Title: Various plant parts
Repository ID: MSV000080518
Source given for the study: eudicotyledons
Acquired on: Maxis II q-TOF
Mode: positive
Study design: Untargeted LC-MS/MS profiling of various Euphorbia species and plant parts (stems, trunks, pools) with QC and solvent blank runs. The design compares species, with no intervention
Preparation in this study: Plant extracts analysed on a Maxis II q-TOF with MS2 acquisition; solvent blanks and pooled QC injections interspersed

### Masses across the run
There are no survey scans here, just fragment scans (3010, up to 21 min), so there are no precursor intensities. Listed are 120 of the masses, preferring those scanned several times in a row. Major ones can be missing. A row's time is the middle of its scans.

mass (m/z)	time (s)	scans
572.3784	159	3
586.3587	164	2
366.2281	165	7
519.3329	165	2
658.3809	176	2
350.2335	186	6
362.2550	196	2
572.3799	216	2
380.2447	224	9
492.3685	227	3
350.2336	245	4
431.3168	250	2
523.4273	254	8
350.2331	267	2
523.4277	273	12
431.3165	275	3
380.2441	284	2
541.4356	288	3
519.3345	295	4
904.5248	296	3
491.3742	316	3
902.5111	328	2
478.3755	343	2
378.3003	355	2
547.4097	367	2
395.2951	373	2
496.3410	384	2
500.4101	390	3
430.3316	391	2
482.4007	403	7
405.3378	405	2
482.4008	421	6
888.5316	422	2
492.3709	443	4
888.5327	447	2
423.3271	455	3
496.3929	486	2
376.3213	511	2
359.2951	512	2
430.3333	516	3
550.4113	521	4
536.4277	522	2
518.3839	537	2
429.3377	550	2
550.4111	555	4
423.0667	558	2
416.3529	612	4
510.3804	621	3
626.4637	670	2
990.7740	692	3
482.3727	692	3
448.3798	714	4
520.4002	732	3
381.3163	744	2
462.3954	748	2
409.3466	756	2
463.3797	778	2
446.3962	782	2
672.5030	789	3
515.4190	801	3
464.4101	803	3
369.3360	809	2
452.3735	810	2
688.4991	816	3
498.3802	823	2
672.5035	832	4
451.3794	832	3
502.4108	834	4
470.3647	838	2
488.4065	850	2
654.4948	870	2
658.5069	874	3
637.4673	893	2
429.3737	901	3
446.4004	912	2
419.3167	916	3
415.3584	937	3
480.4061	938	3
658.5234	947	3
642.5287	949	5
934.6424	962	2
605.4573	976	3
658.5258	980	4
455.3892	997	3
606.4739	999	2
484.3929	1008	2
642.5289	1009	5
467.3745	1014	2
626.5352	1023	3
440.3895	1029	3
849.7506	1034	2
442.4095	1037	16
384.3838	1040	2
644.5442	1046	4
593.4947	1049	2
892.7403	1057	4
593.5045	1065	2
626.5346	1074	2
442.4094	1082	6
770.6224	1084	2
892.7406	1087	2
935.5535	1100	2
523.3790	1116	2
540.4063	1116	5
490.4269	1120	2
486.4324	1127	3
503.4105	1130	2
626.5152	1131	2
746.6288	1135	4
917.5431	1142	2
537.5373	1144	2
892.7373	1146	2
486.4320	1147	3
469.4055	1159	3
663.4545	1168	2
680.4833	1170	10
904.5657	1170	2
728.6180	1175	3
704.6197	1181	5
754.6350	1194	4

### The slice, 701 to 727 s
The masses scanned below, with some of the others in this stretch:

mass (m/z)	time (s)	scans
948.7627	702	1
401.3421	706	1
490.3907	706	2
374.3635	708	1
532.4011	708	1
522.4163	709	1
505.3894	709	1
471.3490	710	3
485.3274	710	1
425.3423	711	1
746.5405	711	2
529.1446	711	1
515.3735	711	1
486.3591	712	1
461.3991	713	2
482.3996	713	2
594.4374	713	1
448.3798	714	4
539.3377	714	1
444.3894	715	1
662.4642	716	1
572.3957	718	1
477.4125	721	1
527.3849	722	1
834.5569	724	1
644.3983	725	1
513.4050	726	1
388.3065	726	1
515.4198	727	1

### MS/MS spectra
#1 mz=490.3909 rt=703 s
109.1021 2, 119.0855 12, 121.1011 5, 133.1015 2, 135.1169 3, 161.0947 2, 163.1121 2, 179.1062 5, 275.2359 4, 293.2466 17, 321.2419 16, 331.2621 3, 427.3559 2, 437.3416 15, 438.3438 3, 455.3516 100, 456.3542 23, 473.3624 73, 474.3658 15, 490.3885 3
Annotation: C30H52NO4+; most likely C30H48O4 as [M+NH4]+. No structure assigned.
Peak assignments:
  119.0855 = C9H11+
  179.1062 = C11H15O2+
  275.2359 = C19H31O+
  293.2466 = C19H33O2+
  321.2419 = C20H33O3+
  437.3416 = C30H45O2+
  455.3516 = C30H47O3+
  473.3624 = C30H49O4+
  490.3885 = C30H52NO4+ (precursor)

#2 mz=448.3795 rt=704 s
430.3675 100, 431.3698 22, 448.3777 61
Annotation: Ion formula C28H50NO3+; adduct and structure open.
Peak assignments:
  430.3675 = C28H48NO2+
  448.3777 = C28H50NO3+ (precursor)

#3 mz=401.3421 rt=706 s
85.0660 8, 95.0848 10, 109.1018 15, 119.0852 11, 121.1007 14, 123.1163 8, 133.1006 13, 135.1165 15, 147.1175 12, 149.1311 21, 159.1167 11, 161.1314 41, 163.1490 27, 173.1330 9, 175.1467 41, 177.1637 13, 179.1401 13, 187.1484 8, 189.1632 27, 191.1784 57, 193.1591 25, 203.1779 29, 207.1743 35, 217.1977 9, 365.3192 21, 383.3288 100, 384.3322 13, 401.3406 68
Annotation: C27H45O2+; most likely C27H44O2 as [M+H]+. No structure assigned.
Peak assignments:
  95.0848 = C7H11+
  109.1018 = C8H13+
  119.0852 = C9H11+
  159.1167 = C12H15+
  173.1330 = C13H17+
  177.1637 = C13H21+
  187.1484 = C14H19+
  189.1632 = C14H21+
  191.1784 = C14H23+
  193.1591 = C13H21O+
  207.1743 = C14H23O+
  365.3192 = C27H41+
  383.3288 = C27H43O+
  401.3406 = C27H45O2+ (precursor)
Structure candidates for C27H44O2 [M+H]+, most likely first:
  CC1(C)C(O)CCC2(C)C1CCC1(C)C2CCC2C1(C)CCC1(C)CCC3OC321 (10%)
  CC12CCC(=O)C1C1CCC3C4(C)CCC(O)C(C)(C)C4CCC3(C)C1(C)CC2 (9%)
  none of these (81%)

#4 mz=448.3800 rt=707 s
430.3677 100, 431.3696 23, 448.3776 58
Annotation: Ion formula C28H50NO3+; adduct and structure open.
Peak assignments:
  430.3677 = C28H48NO2+
  448.3776 = C28H50NO3+ (precursor)

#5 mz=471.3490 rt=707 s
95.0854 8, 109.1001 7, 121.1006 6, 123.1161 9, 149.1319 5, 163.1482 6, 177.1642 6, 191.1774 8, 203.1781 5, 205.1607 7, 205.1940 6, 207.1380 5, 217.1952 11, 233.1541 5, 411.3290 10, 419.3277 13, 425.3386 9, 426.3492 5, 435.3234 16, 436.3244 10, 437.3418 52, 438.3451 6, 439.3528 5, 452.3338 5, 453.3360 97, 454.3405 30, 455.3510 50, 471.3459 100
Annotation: C30H47O4+; most likely C30H46O4 as [M+H]+. No structure assigned.

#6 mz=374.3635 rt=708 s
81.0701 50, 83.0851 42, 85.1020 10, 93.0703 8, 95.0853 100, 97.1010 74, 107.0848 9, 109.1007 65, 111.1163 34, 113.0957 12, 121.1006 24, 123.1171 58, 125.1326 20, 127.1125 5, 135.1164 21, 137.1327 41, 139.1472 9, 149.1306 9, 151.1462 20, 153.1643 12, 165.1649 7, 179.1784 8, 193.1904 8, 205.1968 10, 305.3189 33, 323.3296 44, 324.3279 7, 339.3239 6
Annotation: Ion formula probably C22H48NO3+.
Peak assignments:
  81.0701 = C6H9+
  83.0851 = C6H11+
  85.1020 = C6H13+
  93.0703 = C7H9+
  95.0853 = C7H11+
  97.1010 = C7H13+
  107.0848 = C8H11+
  109.1007 = C8H13+
  111.1163 = C8H15+
  113.0957 = C7H13O+
  125.1326 = C9H17+
  127.1125 = C8H15O+
  137.1327 = C10H17+
  139.1472 = C10H19+
  153.1643 = C11H21+
  339.3239 = C22H43O2+

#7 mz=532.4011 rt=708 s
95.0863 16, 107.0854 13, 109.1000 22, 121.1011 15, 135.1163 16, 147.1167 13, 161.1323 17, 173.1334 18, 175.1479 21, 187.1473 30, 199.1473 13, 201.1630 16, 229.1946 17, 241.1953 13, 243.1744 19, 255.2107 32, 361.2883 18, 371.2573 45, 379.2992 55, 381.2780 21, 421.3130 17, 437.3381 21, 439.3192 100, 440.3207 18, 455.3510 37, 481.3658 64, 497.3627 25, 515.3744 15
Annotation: C32H54NO5+; most likely C32H50O5 as [M+NH4]+. No structure assigned.
Peak assignments:
  95.0863 = C7H11+
  107.0854 = C8H11+
  173.1334 = C13H17+
  187.1473 = C14H19+
  199.1473 = C15H19+
  201.1630 = C15H21+
  229.1946 = C17H25+
  241.1953 = C18H25+
  243.1744 = C17H23O+
  255.2107 = C19H27+
  371.2573 = C24H35O3+
  439.3192 = C29H43O3+
  455.3510 = C30H47O3+
  497.3627 = C32H49O4+
  515.3744 = C32H51O5+

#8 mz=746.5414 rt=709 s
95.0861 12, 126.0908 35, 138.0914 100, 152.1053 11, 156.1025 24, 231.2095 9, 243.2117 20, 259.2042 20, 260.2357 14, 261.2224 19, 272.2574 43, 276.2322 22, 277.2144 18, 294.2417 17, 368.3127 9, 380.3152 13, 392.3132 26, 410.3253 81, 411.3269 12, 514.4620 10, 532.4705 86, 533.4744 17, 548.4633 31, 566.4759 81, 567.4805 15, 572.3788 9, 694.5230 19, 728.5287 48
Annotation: A weak lead: HexCer 34:2;O5, C40H75NO11, [M+H]+.
Peak assignments:
  95.0861 = C7H11+
  126.0908 = C7H12NO+
  138.0914 = C8H12NO+
  156.1025 = C8H14NO2+
  231.2095 = C17H27+
  243.2117 = C18H27+
  259.2042 = C18H27O+
  261.2224 = C18H29O+
  272.2574 = C16H34NO2+
  276.2322 = C18H30NO+
  294.2417 = C18H32NO2+
  380.3152 = C23H42NO3+
  410.3253 = C24H44NO4+
  532.4705 = C34H62NO3+
  566.4759 = C34H64NO5+
  572.3788 = C30H54NO9+
  728.5287 = C40H74NO10+

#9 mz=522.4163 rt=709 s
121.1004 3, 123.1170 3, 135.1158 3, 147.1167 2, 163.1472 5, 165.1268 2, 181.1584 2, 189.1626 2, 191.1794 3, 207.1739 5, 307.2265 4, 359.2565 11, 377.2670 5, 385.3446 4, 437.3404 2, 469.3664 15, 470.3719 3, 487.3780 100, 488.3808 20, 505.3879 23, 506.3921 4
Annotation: C31H56NO5+; most likely C31H52O5 as [M+NH4]+. No structure assigned.
Peak assignments:
  207.1739 = C14H23O+
  377.2670 = C23H37O4+
  385.3446 = C27H45O+
  469.3664 = C31H49O3+
  487.3780 = C31H51O4+
  505.3879 = C31H53O5+

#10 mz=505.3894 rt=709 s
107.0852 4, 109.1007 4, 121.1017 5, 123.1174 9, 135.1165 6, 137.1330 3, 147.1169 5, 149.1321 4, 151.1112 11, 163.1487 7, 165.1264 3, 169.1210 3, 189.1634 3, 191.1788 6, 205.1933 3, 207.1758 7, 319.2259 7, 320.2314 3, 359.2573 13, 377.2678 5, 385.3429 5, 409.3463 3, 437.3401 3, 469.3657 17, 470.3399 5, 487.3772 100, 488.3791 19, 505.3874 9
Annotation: Elutes with scan 9, and together they fit one molecule, C31H52O5, as [M+NH4]+ there and [M+H]+ here. So this ion is probably C31H53O5+.
Peak assignments:
  109.1007 = C8H13+
  151.1112 = C10H15O+
  191.1788 = C14H23+
  319.2259 = C20H31O3+
  359.2573 = C23H35O3+
  377.2678 = C23H37O4+
  469.3657 = C31H49O3+
  487.3772 = C31H51O4+
  505.3874 = C31H53O5+ (precursor)

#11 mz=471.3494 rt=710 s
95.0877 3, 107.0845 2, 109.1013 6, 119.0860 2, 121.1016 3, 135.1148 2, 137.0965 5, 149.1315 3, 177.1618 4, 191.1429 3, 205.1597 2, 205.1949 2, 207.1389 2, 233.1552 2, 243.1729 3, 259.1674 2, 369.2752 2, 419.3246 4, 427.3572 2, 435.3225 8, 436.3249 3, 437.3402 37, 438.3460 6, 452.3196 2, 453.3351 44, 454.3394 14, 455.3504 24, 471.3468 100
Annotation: C30H47O4+; most likely C30H46O4 as [M+H]+. No structure assigned.

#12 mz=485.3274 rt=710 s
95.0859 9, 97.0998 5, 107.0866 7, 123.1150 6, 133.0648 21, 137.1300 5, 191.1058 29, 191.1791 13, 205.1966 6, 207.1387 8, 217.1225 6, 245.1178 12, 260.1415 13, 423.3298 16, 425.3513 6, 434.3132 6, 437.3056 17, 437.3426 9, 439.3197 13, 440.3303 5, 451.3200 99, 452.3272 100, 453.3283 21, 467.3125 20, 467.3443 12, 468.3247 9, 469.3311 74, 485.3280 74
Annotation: Ion formula C30H45O5+; adduct and structure open.

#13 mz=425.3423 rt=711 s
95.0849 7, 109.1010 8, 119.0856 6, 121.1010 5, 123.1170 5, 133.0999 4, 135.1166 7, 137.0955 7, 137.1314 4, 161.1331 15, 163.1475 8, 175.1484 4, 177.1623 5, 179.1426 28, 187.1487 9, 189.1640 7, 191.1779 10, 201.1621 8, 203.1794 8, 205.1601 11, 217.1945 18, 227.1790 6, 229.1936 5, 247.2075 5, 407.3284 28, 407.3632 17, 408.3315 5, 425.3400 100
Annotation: Ion formula C29H45O2+; adduct and structure open. Class: Prenol lipids.
Peak assignments:
  95.0849 = C7H11+
  109.1010 = C8H13+
  119.0856 = C9H11+
  137.0955 = C9H13O+
  179.1426 = C12H19O+
  187.1487 = C14H19+
  189.1640 = C14H21+
  203.1794 = C15H23+
  217.1945 = C16H25+
  227.1790 = C17H23+
  425.3400 = C29H45O2+ (precursor)

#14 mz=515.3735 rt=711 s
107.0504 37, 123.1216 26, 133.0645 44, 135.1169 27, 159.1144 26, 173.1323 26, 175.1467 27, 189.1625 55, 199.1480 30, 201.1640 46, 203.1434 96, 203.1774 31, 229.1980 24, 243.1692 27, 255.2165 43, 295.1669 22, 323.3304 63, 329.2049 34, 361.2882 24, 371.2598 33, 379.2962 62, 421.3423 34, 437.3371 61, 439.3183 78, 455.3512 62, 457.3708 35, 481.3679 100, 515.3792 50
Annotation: Precursor loses C2H4O2 to 455.3512. Fragments with one fitting formula: 173.1323 C13H17+. No confident formula. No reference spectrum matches.

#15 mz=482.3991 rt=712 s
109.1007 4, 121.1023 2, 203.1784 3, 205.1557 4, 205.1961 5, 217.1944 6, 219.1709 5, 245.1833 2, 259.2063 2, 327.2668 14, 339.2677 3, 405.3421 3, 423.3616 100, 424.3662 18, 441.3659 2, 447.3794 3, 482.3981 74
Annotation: Ion formula C32H52NO2+; adduct and structure open. This ion alone may not settle the call.
Peak assignments:
  109.1007 = C8H13+
  205.1961 = C15H25+
  217.1944 = C16H25+
  327.2668 = C23H35O+
  423.3616 = C30H47O+
  482.3981 = C32H52NO2+ (precursor)

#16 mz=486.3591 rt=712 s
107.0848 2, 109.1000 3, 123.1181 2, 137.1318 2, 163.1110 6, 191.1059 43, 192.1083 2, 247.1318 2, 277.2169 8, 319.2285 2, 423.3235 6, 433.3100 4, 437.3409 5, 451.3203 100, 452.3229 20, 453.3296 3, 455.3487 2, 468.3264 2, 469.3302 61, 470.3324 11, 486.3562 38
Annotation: Ion formula probably C30H48NO4+.
Peak assignments:
  163.1110 = C11H15O+
  191.1059 = C12H15O2+
  277.2169 = C18H29O2+
  423.3235 = C29H43O2+
  451.3203 = C30H43O3+
  469.3302 = C30H45O4+
  486.3562 = C30H48NO4+ (precursor)

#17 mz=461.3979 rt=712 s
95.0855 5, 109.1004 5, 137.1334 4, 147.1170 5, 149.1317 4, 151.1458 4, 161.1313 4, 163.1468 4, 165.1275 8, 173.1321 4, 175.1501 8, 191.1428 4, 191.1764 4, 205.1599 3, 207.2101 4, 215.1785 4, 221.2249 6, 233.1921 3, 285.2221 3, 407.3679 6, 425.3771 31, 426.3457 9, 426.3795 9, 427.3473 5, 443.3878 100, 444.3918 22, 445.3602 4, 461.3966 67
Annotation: C30H53O3+; most likely C30H52O3 as [M+H]+. No structure assigned.
Peak assignments:
  95.0855 = C7H11+
  109.1004 = C8H13+
  137.1334 = C10H17+
  165.1275 = C11H17O+
  173.1321 = C13H17+
  191.1428 = C13H19O+
  407.3679 = C30H47+
  425.3771 = C30H49O+
  443.3878 = C30H51O2+
  461.3966 = C30H53O3+ (precursor)

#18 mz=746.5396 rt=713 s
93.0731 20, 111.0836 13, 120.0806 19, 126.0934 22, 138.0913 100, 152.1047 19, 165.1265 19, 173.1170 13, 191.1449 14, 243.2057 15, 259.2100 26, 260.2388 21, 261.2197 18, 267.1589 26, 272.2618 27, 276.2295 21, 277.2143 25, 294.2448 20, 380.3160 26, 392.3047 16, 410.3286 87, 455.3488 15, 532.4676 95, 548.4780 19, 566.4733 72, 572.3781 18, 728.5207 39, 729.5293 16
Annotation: A weak lead: HexCer 34:2;O5, C40H75NO11, [M+H]+.
Peak assignments:
  120.0806 = C8H10N+
  138.0913 = C8H12NO+
  165.1265 = C11H17O+
  173.1170 = C9H17O3+
  267.1589 = C15H23O4+
  380.3160 = C23H42NO3+
  410.3286 = C24H44NO4+
  548.4780 = C35H64O4+•
  572.3781 = C30H54NO9+

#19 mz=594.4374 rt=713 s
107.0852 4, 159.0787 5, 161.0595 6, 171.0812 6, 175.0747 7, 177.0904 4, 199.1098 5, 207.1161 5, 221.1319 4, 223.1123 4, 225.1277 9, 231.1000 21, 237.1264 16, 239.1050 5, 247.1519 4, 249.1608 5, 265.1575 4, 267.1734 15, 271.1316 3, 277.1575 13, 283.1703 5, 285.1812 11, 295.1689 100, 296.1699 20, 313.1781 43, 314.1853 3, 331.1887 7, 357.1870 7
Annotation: C34H60NO7+; most likely C34H56O7 as [M+NH4]+. No structure assigned. Class: Prenol lipids.
Peak assignments:
  161.0595 = C10H9O2+
  171.0812 = C12H11O+
  175.0747 = C11H11O2+
  177.0904 = C11H13O2+
  207.1161 = C16H15+
  221.1319 = C17H17+
  225.1277 = C16H17O+
  237.1264 = C17H17O+
  267.1734 = C19H23O+
  277.1575 = C20H21O+
  283.1703 = C19H23O2+
  295.1689 = C20H23O2+
  313.1781 = C20H25O3+

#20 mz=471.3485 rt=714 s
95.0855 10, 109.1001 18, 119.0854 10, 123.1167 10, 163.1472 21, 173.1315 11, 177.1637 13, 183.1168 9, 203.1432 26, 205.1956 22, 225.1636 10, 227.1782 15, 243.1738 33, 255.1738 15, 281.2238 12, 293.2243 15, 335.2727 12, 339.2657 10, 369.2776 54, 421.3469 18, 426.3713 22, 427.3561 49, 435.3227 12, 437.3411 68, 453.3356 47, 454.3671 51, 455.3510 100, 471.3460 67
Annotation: Ion formula C30H47O4+; adduct and structure open.
Peak assignments:
  95.0855 = C7H11+
  119.0854 = C9H11+
  173.1315 = C13H17+
  177.1637 = C13H21+
  183.1168 = C14H15+
  203.1432 = C14H19O+
  205.1956 = C15H25+
  225.1636 = C17H21+
  227.1782 = C17H23+
  243.1738 = C17H23O+
  255.1738 = C18H23O+
  335.2727 = C25H35+
  369.2776 = C25H37O2+
  427.3561 = C29H47O2+
  453.3356 = C30H45O3+
  471.3460 = C30H47O4+ (precursor)

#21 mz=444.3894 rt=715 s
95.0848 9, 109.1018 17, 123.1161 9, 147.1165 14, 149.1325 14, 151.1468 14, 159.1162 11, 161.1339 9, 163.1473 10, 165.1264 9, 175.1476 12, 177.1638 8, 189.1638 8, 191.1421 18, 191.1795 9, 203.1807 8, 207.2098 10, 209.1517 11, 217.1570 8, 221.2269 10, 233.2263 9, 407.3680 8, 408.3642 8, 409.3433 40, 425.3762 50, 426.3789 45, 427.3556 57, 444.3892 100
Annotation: Precursor loses H2O to 426.3789. Fragments with one fitting formula: 159.1162 C12H15+, 109.1018 C8H13+, 95.0848 C7H11+. No confident formula. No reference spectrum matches.

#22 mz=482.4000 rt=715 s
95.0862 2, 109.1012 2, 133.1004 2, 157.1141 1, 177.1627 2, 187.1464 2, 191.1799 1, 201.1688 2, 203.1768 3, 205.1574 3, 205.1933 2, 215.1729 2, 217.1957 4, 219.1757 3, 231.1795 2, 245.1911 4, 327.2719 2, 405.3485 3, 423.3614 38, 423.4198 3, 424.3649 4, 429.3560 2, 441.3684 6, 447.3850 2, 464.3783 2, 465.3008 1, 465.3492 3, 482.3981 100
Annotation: Ion formula probably C32H52NO2+. This ion alone may not settle the call.
Peak assignments:
  95.0862 = C7H11+
  217.1957 = C16H25+
  245.1911 = C17H25O+
  423.3614 = C30H47O+
  482.3981 = C32H52NO2+ (precursor)

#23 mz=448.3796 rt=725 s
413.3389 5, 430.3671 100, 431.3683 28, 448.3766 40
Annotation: Ion formula C28H50NO3+; adduct and structure open.
Peak assignments:
  430.3671 = C28H48NO2+
  448.3766 = C28H50NO3+ (precursor)

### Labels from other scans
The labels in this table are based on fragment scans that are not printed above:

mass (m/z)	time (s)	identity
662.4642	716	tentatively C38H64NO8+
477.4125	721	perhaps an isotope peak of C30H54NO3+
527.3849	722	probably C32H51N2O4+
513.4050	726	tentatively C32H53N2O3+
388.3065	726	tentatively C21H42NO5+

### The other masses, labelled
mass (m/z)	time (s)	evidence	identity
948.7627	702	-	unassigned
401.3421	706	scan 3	probably C27H44O2 [M+H]+
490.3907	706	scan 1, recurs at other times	probably C30H48O4 [M+NH4]+ (perhaps background, or a peak's tail)
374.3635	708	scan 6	tentatively C22H48NO3+
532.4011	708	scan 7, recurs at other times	probably C32H50O5 [M+NH4]+ (perhaps background, or a peak's tail)
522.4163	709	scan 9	probably C31H52O5 [M+NH4]+
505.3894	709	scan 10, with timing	probably [M+H]+ of the molecule that gives 522.4163 (C31H52O5)
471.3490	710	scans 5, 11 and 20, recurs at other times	probably C30H46O4 [M+H]+ (perhaps background, or a peak's tail)
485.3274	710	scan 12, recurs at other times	probably C30H45O5+ (perhaps background, or a peak's tail)
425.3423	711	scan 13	C29H45O2+
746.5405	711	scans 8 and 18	tentatively HexCer 34:2;O5, C40H75NO11 [M+H]+
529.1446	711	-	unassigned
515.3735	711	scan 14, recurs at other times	unassigned (perhaps background, or a peak's tail)
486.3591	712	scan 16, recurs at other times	tentatively C30H48NO4+ (perhaps background, or a peak's tail)
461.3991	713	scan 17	probably C30H52O3 [M+H]+
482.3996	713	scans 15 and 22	probably C32H52NO2+
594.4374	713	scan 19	probably C34H56O7 [M+NH4]+
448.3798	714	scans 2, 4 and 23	C28H50NO3+
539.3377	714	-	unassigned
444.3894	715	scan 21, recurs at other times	unassigned (perhaps background, or a peak's tail)
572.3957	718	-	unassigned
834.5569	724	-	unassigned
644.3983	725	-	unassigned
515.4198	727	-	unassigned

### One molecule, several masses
- At 709 s, 2 masses probably come from one molecule, C31H52O5: 522.4163 [M+NH4]+ and 505.3894 [M+H]+.